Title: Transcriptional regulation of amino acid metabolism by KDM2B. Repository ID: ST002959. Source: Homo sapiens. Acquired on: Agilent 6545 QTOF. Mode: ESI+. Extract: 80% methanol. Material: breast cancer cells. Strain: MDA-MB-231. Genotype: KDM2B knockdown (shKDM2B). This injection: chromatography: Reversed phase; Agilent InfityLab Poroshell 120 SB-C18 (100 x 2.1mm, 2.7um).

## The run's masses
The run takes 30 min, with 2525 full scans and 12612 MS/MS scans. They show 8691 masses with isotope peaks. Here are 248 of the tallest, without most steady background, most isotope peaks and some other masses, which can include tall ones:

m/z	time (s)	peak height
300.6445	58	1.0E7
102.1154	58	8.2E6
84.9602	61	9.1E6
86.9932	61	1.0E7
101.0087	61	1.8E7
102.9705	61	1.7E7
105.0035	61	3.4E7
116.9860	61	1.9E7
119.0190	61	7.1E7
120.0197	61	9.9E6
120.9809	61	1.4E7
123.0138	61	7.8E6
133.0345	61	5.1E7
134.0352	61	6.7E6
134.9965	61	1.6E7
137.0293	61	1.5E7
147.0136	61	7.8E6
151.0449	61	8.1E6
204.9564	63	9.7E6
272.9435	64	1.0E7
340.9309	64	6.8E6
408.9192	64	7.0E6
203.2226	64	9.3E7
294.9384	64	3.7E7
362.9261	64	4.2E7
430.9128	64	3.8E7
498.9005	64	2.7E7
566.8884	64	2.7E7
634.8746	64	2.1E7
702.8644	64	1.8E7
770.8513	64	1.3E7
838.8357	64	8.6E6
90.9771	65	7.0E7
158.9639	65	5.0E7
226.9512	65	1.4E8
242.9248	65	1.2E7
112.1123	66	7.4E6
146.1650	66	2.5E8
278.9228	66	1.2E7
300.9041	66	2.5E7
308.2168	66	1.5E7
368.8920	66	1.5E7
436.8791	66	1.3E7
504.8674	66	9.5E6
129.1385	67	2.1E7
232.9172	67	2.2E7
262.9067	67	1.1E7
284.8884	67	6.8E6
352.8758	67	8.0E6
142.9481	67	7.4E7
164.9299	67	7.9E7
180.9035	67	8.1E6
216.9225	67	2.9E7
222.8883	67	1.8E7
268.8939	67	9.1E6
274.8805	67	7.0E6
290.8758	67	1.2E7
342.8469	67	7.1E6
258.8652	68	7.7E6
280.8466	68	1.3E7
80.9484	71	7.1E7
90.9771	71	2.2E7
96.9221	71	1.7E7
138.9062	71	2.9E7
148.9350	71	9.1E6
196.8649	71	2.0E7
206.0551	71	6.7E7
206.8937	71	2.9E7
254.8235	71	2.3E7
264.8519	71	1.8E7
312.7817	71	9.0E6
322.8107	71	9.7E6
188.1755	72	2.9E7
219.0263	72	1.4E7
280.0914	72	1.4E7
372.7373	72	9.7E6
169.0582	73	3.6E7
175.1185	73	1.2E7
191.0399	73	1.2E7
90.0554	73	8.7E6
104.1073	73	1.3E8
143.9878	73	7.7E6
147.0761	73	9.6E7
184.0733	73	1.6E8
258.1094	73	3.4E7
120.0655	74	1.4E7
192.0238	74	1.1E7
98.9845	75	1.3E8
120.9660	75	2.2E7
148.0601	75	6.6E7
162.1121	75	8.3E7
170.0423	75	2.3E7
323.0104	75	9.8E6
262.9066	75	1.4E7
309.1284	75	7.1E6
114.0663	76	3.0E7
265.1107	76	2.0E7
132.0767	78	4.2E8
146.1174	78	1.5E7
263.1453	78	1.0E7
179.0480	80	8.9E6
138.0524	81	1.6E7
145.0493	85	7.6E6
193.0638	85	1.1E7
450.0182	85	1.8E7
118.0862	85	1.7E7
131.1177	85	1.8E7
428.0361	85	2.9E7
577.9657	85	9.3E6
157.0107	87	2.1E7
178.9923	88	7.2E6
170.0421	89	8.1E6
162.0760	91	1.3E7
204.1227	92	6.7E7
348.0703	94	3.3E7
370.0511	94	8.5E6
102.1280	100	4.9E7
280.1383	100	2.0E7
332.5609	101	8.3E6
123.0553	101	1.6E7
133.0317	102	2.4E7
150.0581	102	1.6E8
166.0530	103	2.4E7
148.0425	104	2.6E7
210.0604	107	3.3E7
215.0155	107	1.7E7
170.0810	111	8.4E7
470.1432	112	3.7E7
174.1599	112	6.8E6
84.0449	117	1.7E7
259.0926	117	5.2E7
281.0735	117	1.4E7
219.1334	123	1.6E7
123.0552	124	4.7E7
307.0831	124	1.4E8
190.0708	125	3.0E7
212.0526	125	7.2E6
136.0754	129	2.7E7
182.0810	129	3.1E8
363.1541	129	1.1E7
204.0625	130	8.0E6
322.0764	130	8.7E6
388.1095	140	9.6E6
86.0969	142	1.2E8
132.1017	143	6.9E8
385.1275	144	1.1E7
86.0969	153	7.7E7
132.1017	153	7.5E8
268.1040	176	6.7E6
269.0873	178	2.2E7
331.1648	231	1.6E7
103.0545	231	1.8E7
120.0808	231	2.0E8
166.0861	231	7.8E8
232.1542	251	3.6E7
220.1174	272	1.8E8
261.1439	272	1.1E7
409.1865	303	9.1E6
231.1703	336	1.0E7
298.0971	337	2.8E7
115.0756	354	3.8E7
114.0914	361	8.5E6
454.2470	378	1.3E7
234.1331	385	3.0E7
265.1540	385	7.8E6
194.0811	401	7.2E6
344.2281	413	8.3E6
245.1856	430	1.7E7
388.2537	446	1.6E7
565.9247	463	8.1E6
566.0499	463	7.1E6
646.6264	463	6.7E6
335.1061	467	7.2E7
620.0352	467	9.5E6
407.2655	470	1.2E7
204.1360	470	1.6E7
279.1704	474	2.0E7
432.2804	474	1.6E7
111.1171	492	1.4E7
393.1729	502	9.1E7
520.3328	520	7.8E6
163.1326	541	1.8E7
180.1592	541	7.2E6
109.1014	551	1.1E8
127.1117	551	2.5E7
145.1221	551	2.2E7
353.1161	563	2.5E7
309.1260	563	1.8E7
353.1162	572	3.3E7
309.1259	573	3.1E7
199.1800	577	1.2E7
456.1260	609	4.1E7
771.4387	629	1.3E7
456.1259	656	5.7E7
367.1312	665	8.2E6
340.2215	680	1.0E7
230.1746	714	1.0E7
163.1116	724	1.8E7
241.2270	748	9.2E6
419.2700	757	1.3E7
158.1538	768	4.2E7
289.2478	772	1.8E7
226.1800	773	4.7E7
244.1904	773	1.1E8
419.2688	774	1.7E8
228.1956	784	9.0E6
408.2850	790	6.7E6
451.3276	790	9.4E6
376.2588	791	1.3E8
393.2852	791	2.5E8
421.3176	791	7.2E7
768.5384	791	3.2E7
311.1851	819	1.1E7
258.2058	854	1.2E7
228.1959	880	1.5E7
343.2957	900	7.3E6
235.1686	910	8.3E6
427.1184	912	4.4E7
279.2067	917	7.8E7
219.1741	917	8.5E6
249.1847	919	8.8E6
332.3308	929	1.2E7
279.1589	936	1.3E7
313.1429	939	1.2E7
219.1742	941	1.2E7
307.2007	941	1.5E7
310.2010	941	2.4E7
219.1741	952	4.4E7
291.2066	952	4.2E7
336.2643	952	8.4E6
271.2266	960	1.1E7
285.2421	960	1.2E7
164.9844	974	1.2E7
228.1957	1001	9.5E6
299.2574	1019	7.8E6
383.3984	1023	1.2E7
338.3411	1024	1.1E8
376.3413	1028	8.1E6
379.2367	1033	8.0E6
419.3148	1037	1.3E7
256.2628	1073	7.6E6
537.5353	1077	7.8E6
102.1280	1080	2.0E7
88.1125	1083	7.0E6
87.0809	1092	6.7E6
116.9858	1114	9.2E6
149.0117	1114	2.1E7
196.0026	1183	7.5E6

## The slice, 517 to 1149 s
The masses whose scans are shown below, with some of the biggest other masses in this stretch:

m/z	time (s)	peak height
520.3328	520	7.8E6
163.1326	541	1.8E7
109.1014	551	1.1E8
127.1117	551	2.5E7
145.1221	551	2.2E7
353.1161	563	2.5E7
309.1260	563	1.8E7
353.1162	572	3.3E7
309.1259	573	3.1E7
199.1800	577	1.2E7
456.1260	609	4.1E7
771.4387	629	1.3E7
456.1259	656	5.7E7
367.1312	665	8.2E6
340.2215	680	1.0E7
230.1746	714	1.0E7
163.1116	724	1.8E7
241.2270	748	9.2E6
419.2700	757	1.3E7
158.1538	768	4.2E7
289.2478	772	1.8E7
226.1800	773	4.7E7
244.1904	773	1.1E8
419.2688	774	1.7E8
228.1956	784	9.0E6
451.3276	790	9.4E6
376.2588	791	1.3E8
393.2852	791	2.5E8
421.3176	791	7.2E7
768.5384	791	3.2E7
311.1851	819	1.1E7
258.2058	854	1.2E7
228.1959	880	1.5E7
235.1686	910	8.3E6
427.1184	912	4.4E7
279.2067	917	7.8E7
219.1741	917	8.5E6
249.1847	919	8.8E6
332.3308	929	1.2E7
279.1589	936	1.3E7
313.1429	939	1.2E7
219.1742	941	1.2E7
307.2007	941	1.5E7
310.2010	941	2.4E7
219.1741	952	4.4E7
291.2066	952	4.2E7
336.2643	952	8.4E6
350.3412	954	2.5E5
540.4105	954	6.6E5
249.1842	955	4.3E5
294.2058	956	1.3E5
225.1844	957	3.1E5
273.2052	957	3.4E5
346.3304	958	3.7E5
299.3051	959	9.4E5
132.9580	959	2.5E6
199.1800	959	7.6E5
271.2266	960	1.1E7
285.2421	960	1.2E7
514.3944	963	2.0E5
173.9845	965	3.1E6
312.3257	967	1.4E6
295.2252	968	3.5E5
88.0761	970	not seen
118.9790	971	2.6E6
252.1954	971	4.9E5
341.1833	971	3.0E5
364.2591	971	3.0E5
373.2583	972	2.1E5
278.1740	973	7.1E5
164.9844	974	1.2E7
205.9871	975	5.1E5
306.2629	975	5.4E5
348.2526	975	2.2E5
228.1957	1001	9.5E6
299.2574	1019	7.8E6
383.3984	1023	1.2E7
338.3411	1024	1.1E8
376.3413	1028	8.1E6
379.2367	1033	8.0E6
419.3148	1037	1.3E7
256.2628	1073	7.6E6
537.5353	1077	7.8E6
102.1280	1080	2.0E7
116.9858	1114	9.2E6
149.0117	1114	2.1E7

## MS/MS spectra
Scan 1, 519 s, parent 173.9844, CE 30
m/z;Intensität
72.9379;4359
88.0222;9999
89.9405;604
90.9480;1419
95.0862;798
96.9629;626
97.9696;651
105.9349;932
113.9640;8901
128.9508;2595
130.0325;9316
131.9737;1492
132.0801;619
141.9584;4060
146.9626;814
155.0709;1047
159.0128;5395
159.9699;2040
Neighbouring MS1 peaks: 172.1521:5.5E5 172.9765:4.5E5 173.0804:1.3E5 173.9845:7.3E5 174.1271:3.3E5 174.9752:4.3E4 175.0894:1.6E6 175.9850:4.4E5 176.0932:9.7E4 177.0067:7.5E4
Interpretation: Likely inorganic or metal-containing ion. Confidence 0.80.

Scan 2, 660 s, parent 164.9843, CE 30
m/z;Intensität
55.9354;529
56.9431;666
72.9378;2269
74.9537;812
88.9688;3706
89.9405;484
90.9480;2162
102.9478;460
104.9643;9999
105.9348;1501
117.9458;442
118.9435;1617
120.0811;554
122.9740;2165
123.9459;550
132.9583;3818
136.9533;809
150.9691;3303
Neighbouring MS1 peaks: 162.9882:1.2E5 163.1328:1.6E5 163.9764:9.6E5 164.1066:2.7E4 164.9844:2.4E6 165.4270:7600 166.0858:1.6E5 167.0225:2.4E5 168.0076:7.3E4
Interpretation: Likely inorganic or metal-containing ion. Confidence 0.80.

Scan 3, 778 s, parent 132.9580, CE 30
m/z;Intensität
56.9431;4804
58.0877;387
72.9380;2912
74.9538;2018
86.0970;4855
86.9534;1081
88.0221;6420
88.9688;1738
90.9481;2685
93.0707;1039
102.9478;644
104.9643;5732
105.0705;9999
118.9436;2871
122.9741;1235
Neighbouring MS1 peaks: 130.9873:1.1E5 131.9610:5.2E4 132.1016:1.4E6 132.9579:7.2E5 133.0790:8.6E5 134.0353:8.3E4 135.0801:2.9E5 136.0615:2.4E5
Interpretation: Likely inorganic or metal-containing ion. This scan alone may not settle the call. Confidence 0.78. The spectrum may be mixed.

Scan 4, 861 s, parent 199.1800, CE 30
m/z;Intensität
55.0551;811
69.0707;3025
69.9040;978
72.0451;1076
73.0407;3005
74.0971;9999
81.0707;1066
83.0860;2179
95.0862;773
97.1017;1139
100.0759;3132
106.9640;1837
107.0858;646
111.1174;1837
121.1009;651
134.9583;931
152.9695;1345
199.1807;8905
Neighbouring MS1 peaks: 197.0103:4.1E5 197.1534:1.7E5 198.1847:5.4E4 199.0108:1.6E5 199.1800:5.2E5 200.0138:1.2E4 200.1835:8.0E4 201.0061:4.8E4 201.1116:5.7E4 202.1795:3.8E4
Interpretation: Likely formula C11H22N2O ([M+H]+, ion C11H23N2O+). Confidence 0.90.
Ranked candidates for C11H22N2O [M+H]+: 3-cyclohexyl-1,1-diethylurea, CCN(CC)C(=O)NC1CCCCC1, p=0.10; not listed, p=0.90
Assigned peaks: 55.0551 C4H7+; 69.0707 C5H9+; 72.0451 C3H6NO+; 73.0407 C2H5N2O+; 74.0971 C4H12N+; 81.0707 C6H9+; 83.0860 C6H11+; 95.0862 C7H11+; 97.1017 C7H13+; 100.0759 C5H10NO+; 107.0858 C8H11+; 111.1174 C8H15+; 121.1009 C9H13+; 199.1807 C11H23N2O+ (precursor)

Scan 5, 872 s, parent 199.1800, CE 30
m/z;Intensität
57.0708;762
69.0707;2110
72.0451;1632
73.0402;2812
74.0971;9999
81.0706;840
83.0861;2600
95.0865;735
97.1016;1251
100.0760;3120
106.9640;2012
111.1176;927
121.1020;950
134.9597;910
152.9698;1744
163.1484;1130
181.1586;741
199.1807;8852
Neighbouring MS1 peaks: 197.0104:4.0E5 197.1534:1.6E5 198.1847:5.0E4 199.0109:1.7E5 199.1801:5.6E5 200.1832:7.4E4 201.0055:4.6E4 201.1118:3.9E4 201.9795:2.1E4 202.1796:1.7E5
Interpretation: Likely formula C11H22N2O ([M+H]+, ion C11H23N2O+). Confidence 0.90.
Ranked candidates for C11H22N2O [M+H]+: 3-cyclohexyl-1,1-diethylurea, CCN(CC)C(=O)NC1CCCCC1, p=0.10; not listed, p=0.90
Assigned peaks: 57.0708 C4H9+; 69.0707 C5H9+; 72.0451 C3H6NO+; 73.0402 C2H5N2O+; 74.0971 C4H12N+; 81.0706 C6H9+; 83.0861 C6H11+; 95.0865 C7H11+; 97.1016 C7H13+; 100.0760 C5H10NO+; 111.1176 C8H15+; 121.1020 C9H13+; 199.1807 C11H23N2O+ (precursor)

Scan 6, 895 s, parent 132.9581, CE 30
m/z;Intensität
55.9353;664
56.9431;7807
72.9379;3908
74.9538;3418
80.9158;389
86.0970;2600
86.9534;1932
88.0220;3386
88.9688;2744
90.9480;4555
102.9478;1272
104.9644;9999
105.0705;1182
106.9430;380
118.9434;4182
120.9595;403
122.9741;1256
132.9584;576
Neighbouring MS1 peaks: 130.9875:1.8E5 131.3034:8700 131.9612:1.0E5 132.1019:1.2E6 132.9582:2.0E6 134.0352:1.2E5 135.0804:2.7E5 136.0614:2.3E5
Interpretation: Likely inorganic or metal-containing ion. Confidence 0.80.

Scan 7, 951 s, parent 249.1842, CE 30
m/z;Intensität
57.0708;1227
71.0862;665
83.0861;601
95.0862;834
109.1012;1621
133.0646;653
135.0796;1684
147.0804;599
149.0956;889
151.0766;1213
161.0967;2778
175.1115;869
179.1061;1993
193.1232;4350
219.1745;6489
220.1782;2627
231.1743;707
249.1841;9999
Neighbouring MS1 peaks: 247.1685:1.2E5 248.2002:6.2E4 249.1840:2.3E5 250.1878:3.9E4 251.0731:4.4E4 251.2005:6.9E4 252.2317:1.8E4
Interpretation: Losses from the precursor: H2O to 231.1743, CH2O to 219.1745, C4H8 to 193.1232. Small ions: 109.1012 C8H13+, 95.0862 C7H11+, 83.0861 C6H11+, 71.0862 C5H11+. Formula: undetermined. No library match.

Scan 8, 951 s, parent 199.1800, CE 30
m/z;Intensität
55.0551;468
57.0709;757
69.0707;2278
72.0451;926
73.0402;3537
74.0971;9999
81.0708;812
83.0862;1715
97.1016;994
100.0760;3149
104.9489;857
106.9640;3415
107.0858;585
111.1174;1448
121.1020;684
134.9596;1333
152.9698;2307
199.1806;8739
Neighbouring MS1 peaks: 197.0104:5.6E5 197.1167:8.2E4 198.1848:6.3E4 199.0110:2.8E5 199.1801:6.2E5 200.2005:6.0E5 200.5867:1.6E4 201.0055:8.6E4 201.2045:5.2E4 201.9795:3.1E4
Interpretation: Likely formula C11H22N2O ([M+H]+, ion C11H23N2O+). Confidence 0.90.
Ranked candidates for C11H22N2O [M+H]+: 3-cyclohexyl-1,1-diethylurea, CCN(CC)C(=O)NC1CCCCC1, p=0.10; not listed, p=0.90
Assigned peaks: 55.0551 C4H7+; 57.0709 C4H9+; 69.0707 C5H9+; 72.0451 C3H6NO+; 73.0402 C2H5N2O+; 74.0971 C4H12N+; 81.0708 C6H9+; 83.0862 C6H11+; 97.1016 C7H13+; 100.0760 C5H10NO+; 107.0858 C8H11+; 111.1174 C8H15+; 121.1020 C9H13+; 199.1806 C11H23N2O+ (precursor)

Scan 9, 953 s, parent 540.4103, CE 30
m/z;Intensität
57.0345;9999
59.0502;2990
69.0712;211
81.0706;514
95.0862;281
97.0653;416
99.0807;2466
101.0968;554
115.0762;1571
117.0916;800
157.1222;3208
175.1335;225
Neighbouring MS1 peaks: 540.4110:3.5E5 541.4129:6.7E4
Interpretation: Likely formula C27H54O9 ([M+NH4]+, ion C27H58NO9+). Confidence 0.90.
Ranked candidates for C27H54O9 [M+NH4]+: C=CCOCC(C)OCC(C)OCC(C)OCC(C)OCC(C)OCC(C)OCC(C)OCC(C)O (in silico), p=0.19; C=CCOC(C)COC(C)COC(C)COC(C)COC(C)COC(C)COC(C)COC(C)CO (in silico), p=0.03; not listed, p=0.78
Assigned peaks: 57.0345 C3H5O+; 59.0502 C3H7O+; 81.0706 C6H9+; 97.0653 C6H9O+; 99.0807 C6H11O+; 101.0968 C6H13O+; 115.0762 C6H11O2+; 117.0916 C6H13O2+; 157.1222 C9H17O2+

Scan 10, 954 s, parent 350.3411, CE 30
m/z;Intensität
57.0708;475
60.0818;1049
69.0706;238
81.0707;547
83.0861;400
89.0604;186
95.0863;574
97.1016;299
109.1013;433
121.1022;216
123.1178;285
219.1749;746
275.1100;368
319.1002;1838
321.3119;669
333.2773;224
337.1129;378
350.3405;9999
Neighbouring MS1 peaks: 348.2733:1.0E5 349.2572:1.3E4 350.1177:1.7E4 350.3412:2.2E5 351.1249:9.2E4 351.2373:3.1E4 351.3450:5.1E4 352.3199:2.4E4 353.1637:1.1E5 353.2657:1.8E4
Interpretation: Small ions: 123.1178 C9H15+, 109.1013 C8H13+, 97.1016 C7H13+, 95.0863 C7H11+, 89.0604 C4H9O2+, 83.0861 C6H11+, 69.0706 C5H9+. Formula: undetermined. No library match.

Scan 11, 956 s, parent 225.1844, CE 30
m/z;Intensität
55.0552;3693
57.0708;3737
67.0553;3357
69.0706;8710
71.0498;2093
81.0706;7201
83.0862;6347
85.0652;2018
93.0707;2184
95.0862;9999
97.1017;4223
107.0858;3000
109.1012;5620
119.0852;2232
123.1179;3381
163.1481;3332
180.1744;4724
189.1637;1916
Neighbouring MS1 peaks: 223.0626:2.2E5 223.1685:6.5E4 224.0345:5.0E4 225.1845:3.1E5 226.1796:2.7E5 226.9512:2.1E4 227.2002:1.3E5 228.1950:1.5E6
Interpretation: Ion formula C14H25O2+; adduct and structure open. Confidence 1.00.
Assigned peaks: 55.0552 C4H7+; 57.0708 C4H9+; 67.0553 C5H7+; 69.0706 C5H9+; 71.0498 C4H7O+; 81.0706 C6H9+; 83.0862 C6H11+; 85.0652 C5H9O+; 93.0707 C7H9+; 95.0862 C7H11+; 97.1017 C7H13+; 107.0858 C8H11+; 109.1012 C8H13+; 119.0852 C9H11+; 123.1179 C9H15+; 163.1481 C12H19+; 189.1637 C14H21+

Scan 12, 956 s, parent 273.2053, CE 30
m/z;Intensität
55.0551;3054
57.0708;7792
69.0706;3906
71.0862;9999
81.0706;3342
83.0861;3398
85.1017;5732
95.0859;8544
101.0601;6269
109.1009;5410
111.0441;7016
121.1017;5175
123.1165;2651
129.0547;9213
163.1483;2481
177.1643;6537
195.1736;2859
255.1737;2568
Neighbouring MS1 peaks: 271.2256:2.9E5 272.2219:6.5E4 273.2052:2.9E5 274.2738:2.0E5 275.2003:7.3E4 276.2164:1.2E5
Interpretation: Likely formula C15H28O4 ([M+H]+, ion C15H29O4+). Confidence 0.99.
Assigned peaks: 55.0551 C4H7+; 57.0708 C4H9+; 69.0706 C5H9+; 71.0862 C5H11+; 81.0706 C6H9+; 83.0861 C6H11+; 85.1017 C6H13+; 95.0859 C7H11+; 101.0601 C5H9O2+; 109.1009 C8H13+; 111.0441 C6H7O2+; 121.1017 C9H13+; 123.1165 C9H15+; 129.0547 C6H9O3+; 163.1483 C12H19+; 177.1643 C13H21+

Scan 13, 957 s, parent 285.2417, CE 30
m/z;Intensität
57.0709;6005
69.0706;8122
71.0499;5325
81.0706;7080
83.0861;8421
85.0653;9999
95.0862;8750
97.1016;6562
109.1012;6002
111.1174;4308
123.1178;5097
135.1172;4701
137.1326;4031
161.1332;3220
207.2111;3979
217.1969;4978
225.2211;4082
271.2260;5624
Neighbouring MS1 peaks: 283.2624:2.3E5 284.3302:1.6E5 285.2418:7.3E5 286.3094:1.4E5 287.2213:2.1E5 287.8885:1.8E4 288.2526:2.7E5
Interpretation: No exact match. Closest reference: Methyl 12-hydroxyoctadecanoate, CCCCCCC(O)CCCCCCCCCCC(=O)OC ([M+H]+ 315.2894), shifted by -30.0470 (-C2H6). So [M+H]+ of C17H32O3. The scaffold is a hypothesis.
Assigned peaks: 57.0709 C4H9+; 69.0706 C5H9+; 71.0499 C4H7O+; 81.0706 C6H9+; 83.0861 C6H11+; 85.0653 C5H9O+; 95.0862 C7H11+; 97.1016 C7H13+; 109.1012 C8H13+; 111.1174 C8H15+; 123.1178 C9H15+; 135.1172 C10H15+; 137.1326 C10H17+

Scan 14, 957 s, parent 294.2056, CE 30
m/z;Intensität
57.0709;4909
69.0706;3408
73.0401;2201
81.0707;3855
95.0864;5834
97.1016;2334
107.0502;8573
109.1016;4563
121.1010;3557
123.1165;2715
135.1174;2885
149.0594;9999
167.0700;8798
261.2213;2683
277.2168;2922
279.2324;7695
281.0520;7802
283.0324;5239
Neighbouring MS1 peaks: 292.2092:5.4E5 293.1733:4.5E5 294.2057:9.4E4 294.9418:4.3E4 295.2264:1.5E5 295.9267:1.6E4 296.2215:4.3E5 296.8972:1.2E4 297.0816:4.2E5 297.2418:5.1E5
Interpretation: Tentative composition C17H28NO3+. Confidence 0.89.
Assigned peaks: 57.0709 C4H9+; 69.0706 C5H9+; 81.0707 C6H9+; 95.0864 C7H11+; 97.1016 C7H13+; 107.0502 C7H7O+; 109.1016 C8H13+; 121.1010 C9H13+; 123.1165 C9H15+; 135.1174 C10H15+; 149.0594 C9H9O2+; 167.0700 C9H11O3+

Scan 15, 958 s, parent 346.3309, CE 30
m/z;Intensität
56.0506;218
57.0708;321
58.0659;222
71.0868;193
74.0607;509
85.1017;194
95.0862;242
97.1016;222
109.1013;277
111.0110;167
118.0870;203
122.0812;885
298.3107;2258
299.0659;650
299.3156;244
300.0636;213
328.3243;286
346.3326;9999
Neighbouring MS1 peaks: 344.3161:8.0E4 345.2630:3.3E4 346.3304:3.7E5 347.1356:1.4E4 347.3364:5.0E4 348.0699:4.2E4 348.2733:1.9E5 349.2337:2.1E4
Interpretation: Ion formula C20H44NO3+; adduct and structure open. Confidence 0.99.
Ranked candidates for C20H44NO3 [M]+: CCCCCCCCCCCCCCCC[N+](O)(CCO)CCO (in silico), p=0.10; not listed, p=0.90
Assigned peaks: 56.0506 C3H6N+; 57.0708 C4H9+; 58.0659 C3H8N+; 71.0868 C5H11+; 74.0607 C3H8NO+; 85.1017 C6H13+; 95.0862 C7H11+; 97.1016 C7H13+; 109.1013 C8H13+; 118.0870 C5H12NO2+; 122.0812 C4H12NO3+; 298.3107 C19H40NO+; 346.3326 C20H44NO3+ (precursor)

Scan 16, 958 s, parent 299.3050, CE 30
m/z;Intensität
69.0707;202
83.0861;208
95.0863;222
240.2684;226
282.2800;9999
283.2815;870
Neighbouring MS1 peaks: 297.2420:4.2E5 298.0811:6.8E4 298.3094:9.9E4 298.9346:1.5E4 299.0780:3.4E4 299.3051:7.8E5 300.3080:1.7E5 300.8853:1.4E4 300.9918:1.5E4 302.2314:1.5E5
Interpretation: Ion formula C18H39N2O+; adduct and structure open. Confidence 1.00.
Assigned peaks: 282.2800 C18H36NO+

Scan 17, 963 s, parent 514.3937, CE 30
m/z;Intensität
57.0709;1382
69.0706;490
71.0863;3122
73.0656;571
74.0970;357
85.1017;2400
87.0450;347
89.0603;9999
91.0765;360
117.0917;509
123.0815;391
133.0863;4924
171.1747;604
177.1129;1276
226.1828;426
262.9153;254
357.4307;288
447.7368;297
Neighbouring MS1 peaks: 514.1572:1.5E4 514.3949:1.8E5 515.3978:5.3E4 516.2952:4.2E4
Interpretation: Likely formula C25H52O9 ([M+NH4]+, ion C25H56NO9+). Confidence 0.96.
Ranked candidates for C25H52O9 [M+NH4]+: CCCCCCCCCOCCOCCOCCOCCOCCOCCOCCOCCO, p=0.46; CC(C)CCCCCCOCCOCCOCCOCCOCCOCCOCCOCCO (in silico), p=0.03; not listed, p=0.51
Assigned peaks: 57.0709 C4H9+; 69.0706 C5H9+; 71.0863 C5H11+; 73.0656 C4H9O+; 85.1017 C6H13+; 89.0603 C4H9O2+; 117.0917 C6H13O2+; 133.0863 C6H13O3+; 171.1747 C11H23O+; 177.1129 C8H17O4+

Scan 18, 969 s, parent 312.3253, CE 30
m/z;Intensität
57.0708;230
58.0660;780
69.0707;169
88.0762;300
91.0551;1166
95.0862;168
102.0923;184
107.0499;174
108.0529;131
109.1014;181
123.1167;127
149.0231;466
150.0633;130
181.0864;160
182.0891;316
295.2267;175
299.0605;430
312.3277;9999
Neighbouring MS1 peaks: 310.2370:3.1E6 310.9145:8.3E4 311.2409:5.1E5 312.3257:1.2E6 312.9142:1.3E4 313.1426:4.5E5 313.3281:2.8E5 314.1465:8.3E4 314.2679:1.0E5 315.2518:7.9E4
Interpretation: Tentative composition C20H42NO+. The call may need more than this one scan.

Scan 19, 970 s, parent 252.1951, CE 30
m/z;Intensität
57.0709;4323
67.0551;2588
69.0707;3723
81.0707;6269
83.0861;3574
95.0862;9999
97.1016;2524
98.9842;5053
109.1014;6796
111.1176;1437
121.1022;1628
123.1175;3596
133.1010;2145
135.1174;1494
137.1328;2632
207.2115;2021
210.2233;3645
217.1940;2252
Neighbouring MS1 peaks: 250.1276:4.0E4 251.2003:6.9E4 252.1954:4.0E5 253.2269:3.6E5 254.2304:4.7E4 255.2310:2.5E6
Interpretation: Likely formula C15H22O2 ([M+NH4]+, ion C15H26NO2+). Confidence 0.75.
Assigned peaks: 57.0709 C4H9+; 67.0551 C5H7+; 69.0707 C5H9+; 81.0707 C6H9+; 83.0861 C6H11+; 95.0862 C7H11+; 97.1016 C7H13+; 109.1014 C8H13+; 111.1176 C8H15+; 121.1022 C9H13+; 123.1175 C9H15+; 133.1010 C10H13+; 135.1174 C10H15+; 137.1328 C10H17+

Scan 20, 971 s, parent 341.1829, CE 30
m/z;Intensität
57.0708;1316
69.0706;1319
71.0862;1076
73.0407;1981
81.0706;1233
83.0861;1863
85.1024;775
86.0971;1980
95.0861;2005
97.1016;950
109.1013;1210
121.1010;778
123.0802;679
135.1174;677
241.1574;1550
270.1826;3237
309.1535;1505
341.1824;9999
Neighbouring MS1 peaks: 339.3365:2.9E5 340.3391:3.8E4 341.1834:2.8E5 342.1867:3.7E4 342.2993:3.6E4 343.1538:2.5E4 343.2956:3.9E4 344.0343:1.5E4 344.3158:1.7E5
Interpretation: Small ions: 135.1174 C10H15+, 109.1013 C8H13+, 97.1016 C7H13+, 95.0861 C7H11+, 86.0971 C5H12N+, 83.0861 C6H11+, 81.0706 C6H9+, 71.0862 C5H11+, 69.0706 C5H9+. Formula: undetermined. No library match.

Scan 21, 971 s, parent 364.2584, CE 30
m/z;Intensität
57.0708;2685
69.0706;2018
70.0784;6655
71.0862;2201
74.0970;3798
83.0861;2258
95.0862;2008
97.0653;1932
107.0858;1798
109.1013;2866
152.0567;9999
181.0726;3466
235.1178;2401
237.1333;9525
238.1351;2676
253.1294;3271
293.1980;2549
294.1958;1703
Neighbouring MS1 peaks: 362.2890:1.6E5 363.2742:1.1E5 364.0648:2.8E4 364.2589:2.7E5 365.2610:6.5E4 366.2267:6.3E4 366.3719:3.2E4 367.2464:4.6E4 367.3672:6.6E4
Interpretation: Small ions: 109.1013 C8H13+, 107.0858 C8H11+, 97.0653 C6H9O+, 95.0862 C7H11+, 83.0861 C6H11+, 74.0970 C4H12N+, 71.0862 C5H11+, 69.0706 C5H9+. Formula: undetermined. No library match.

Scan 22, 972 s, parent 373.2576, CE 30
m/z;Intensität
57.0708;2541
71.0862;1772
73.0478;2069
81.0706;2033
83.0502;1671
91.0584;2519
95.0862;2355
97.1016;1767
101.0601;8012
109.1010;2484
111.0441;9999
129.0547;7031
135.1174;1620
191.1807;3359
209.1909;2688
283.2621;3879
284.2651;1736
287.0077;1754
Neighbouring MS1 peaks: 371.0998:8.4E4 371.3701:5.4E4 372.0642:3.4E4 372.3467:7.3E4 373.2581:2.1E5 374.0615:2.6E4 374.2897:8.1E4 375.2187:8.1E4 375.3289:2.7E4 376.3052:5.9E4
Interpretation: Likely formula C20H36O6 ([M+H]+, ion C20H37O6+). Confidence 0.96.
Assigned peaks: 57.0708 C4H9+; 71.0862 C5H11+; 81.0706 C6H9+; 83.0502 C5H7O+; 95.0862 C7H11+; 97.1016 C7H13+; 101.0601 C5H9O2+; 109.1010 C8H13+; 111.0441 C6H7O2+; 129.0547 C6H9O3+; 135.1174 C10H15+; 191.1807 C14H23+; 209.1909 C14H25O+

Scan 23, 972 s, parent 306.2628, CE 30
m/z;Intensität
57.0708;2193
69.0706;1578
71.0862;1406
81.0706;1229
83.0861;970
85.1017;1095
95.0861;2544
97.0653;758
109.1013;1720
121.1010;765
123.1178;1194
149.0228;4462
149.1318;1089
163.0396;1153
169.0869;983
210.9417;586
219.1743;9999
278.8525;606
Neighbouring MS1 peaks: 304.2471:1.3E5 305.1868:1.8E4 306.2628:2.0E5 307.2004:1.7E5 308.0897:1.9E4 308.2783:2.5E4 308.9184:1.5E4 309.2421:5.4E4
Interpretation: Ion formula C16H36NO4+; adduct and structure open. This ion alone may not settle the call.

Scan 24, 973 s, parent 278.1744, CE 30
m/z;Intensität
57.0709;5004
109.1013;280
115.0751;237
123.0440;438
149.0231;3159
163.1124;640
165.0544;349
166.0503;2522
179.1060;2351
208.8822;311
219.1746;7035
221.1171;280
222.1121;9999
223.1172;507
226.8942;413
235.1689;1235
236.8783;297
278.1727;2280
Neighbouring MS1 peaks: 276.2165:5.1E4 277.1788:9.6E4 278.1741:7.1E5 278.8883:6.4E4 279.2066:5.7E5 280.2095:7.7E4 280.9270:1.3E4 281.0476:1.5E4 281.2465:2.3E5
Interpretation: Tentative composition C16H24NO3+. Confidence 0.59.
Assigned peaks: 57.0709 C4H9+; 123.0440 C7H7O2+; 149.0231 C8H5O3+; 163.1124 C11H15O+; 166.0503 C8H8NO3+; 219.1746 C15H23O+

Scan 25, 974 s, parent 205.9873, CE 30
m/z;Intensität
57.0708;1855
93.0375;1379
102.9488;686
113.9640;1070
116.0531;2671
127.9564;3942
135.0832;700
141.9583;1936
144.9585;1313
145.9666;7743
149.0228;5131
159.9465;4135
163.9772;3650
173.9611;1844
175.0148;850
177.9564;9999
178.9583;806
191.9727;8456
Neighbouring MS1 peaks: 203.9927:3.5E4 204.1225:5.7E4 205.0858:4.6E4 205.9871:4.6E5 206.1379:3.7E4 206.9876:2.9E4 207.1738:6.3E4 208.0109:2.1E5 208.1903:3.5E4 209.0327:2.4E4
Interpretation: Likely inorganic or metal-containing ion. Confidence 0.80.

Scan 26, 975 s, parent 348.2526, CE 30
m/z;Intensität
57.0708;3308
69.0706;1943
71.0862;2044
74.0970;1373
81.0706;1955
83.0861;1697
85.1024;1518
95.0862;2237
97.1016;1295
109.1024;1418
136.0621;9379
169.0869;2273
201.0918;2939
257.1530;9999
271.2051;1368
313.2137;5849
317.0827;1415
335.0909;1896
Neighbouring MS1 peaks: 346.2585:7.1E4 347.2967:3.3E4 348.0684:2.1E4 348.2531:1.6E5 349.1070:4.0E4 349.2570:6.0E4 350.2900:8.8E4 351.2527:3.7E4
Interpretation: Tentative composition C21H34NO3+.

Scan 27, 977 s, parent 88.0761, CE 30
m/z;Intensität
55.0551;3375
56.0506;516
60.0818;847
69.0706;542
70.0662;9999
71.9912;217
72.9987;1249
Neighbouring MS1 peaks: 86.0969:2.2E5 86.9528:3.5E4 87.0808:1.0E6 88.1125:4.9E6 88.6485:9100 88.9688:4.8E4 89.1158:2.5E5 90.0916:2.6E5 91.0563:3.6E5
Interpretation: Likely formula C4H9NO ([M+H]+, ion C4H10NO+). Confidence 0.86.
Ranked candidates for C4H9NO [M+H]+: Isobutyramide, CC(C)C(N)=O, p=0.23; 1-hydroxy-2,2-dimethylaziridine, CC1(C)CN1O, p=0.10; butanal oxime, CCCC=NO, p=0.09; 1-imino-2-methylpropan-2-ol, CC(C)(O)C=N, p=0.08; 2-(1-Aziridinyl)ethanol, OCCN1CC1, p=0.04; not listed, p=0.46
Assigned peaks: 56.0506 C3H6N+; 60.0818 C3H10N+; 70.0662 C4H8N+

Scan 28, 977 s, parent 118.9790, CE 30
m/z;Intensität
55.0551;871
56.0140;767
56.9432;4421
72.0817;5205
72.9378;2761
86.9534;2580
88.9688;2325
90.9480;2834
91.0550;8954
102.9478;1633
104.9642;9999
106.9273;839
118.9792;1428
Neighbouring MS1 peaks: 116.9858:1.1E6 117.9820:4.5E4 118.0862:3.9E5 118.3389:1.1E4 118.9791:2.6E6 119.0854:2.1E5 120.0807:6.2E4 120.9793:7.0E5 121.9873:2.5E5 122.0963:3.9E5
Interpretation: Likely inorganic or metal-containing ion. Confidence 0.80.

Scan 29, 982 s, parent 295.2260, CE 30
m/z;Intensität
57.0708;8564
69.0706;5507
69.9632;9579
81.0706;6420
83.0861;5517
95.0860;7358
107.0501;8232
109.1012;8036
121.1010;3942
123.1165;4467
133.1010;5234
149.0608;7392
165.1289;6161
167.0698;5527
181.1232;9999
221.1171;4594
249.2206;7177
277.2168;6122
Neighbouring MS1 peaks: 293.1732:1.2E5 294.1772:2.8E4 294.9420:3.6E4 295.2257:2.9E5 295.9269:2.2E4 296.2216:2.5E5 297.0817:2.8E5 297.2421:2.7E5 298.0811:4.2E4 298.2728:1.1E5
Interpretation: Ion formula C18H31O3+; adduct and structure open. Confidence 1.00.
Assigned peaks: 57.0708 C4H9+; 69.0706 C5H9+; 81.0706 C6H9+; 83.0861 C6H11+; 95.0860 C7H11+; 107.0501 C7H7O+; 109.1012 C8H13+; 121.1010 C9H13+; 123.1165 C9H15+; 133.1010 C10H13+; 149.0608 C9H9O2+; 165.1289 C11H17O+; 181.1232 C11H17O2+; 277.2168 C18H29O2+

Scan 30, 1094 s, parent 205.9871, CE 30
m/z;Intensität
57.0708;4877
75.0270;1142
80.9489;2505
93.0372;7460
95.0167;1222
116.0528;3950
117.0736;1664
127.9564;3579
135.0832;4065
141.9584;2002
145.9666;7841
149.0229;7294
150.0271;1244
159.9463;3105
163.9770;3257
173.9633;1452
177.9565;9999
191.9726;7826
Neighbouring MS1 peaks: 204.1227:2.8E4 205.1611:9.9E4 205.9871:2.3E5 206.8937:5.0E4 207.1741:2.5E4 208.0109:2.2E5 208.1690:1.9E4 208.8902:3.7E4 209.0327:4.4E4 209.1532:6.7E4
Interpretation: Likely inorganic or metal-containing ion. Confidence 0.80.

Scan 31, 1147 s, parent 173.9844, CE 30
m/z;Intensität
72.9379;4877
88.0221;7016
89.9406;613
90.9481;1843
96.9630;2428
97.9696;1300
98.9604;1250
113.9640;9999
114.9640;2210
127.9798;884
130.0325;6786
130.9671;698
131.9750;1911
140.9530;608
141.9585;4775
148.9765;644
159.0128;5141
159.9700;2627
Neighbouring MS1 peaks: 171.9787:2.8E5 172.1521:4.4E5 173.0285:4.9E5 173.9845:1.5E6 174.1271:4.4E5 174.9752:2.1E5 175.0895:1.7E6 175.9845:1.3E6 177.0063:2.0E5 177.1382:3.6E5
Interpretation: Likely inorganic or metal-containing ion. Confidence 0.80.

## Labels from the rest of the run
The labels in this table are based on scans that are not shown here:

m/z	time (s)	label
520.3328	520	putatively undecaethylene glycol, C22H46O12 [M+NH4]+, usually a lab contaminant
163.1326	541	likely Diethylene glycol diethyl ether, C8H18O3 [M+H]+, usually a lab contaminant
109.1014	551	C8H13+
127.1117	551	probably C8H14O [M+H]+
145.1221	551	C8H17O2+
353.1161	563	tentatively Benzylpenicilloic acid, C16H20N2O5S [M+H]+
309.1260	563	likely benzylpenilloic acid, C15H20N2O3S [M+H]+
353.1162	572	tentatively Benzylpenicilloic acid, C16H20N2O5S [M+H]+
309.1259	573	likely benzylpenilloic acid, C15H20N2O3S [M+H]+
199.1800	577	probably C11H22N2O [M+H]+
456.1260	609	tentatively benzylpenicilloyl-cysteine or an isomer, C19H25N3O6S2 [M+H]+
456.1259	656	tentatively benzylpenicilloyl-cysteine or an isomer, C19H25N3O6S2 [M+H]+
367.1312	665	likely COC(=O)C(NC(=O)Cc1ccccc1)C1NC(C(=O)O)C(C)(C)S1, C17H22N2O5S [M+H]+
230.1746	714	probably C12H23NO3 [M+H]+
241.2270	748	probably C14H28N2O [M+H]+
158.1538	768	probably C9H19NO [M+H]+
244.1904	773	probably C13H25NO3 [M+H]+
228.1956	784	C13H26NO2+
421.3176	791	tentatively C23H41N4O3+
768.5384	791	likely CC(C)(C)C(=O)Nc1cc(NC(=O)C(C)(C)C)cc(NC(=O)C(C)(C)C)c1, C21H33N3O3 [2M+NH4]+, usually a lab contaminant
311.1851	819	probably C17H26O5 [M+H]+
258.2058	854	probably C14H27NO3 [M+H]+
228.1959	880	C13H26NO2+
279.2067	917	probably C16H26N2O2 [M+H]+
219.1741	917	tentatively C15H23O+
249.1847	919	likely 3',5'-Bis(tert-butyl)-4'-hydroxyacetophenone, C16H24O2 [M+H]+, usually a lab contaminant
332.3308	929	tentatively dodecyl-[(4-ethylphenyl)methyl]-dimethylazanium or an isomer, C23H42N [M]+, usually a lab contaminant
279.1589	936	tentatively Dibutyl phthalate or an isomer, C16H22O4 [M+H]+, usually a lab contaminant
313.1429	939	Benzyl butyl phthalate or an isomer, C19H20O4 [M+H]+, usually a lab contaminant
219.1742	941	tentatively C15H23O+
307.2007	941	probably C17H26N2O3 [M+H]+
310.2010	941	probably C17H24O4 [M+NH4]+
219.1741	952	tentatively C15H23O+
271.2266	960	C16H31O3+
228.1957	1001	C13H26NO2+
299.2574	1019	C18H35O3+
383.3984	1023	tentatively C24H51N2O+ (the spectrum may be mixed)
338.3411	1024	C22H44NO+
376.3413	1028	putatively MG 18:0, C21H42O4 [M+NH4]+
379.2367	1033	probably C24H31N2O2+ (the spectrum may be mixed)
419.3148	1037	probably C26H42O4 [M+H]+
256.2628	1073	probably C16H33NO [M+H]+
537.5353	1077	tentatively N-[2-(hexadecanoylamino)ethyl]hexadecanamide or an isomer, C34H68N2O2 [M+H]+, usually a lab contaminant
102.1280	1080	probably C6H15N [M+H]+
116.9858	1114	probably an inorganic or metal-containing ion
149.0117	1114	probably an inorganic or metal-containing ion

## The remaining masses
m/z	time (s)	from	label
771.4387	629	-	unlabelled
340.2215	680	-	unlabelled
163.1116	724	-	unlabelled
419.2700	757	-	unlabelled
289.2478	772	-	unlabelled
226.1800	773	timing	probably [M+H-H2O]+ of the molecule that gives 244.1904 (C13H25NO3)
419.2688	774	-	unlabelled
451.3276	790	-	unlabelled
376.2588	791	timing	probably [M+H]+ of the molecule that gives 768.5384 (C21H33N3O3), usually a lab contaminant
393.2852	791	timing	probably [M+NH4]+ of the molecule that gives 768.5384 (C21H33N3O3), usually a lab contaminant
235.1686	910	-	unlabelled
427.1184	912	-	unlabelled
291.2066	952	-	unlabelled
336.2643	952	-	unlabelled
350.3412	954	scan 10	unlabelled
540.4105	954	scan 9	probably C27H54O9 [M+NH4]+
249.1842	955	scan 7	unlabelled
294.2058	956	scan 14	tentatively C17H28NO3+
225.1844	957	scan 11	C14H25O2+
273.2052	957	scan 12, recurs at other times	probably C15H28O4 [M+H]+ (perhaps background, or a peak's tail)
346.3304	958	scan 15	C20H44NO3+
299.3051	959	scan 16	C18H39N2O+
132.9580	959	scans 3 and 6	probably an inorganic or metal-containing ion
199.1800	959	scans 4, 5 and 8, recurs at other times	probably C11H22N2O [M+H]+ (perhaps background, or a peak's tail)
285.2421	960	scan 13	probably C17H32O3 [M+H]+
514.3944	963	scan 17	probably C25H52O9 [M+NH4]+
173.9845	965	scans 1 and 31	probably an inorganic or metal-containing ion
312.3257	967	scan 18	tentatively C20H42NO+
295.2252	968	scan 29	C18H31O3+
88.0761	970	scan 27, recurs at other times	probably C4H9NO [M+H]+ (not in the survey scan, so doubtful) (perhaps background, or a peak's tail)
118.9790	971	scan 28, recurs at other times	probably an inorganic or metal-containing ion (perhaps background, or a peak's tail)
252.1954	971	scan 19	probably C15H22O2 [M+NH4]+
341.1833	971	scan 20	unlabelled
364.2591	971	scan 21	unlabelled
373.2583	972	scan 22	probably C20H36O6 [M+H]+
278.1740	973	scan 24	tentatively C16H24NO3+
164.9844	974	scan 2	probably an inorganic or metal-containing ion
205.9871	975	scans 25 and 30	probably an inorganic or metal-containing ion
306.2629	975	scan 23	probably C16H36NO4+
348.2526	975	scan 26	tentatively C21H34NO3+

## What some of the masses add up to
- At 773 s, 2 masses probably come from one molecule, C13H25NO3: 244.1904 [M+H]+ and 226.1800 [M+H-H2O]+.
- At 791 s, 3 masses probably come from one molecule, likely CC(C)(C)C(=O)Nc1cc(NC(=O)C(C)(C)C)cc(NC(=O)C(C)(C)C)c1 (C21H33N3O3), usually a lab contaminant: 768.5384 [2M+NH4]+, 376.2588 [M+H]+ and 393.2852 [M+NH4]+.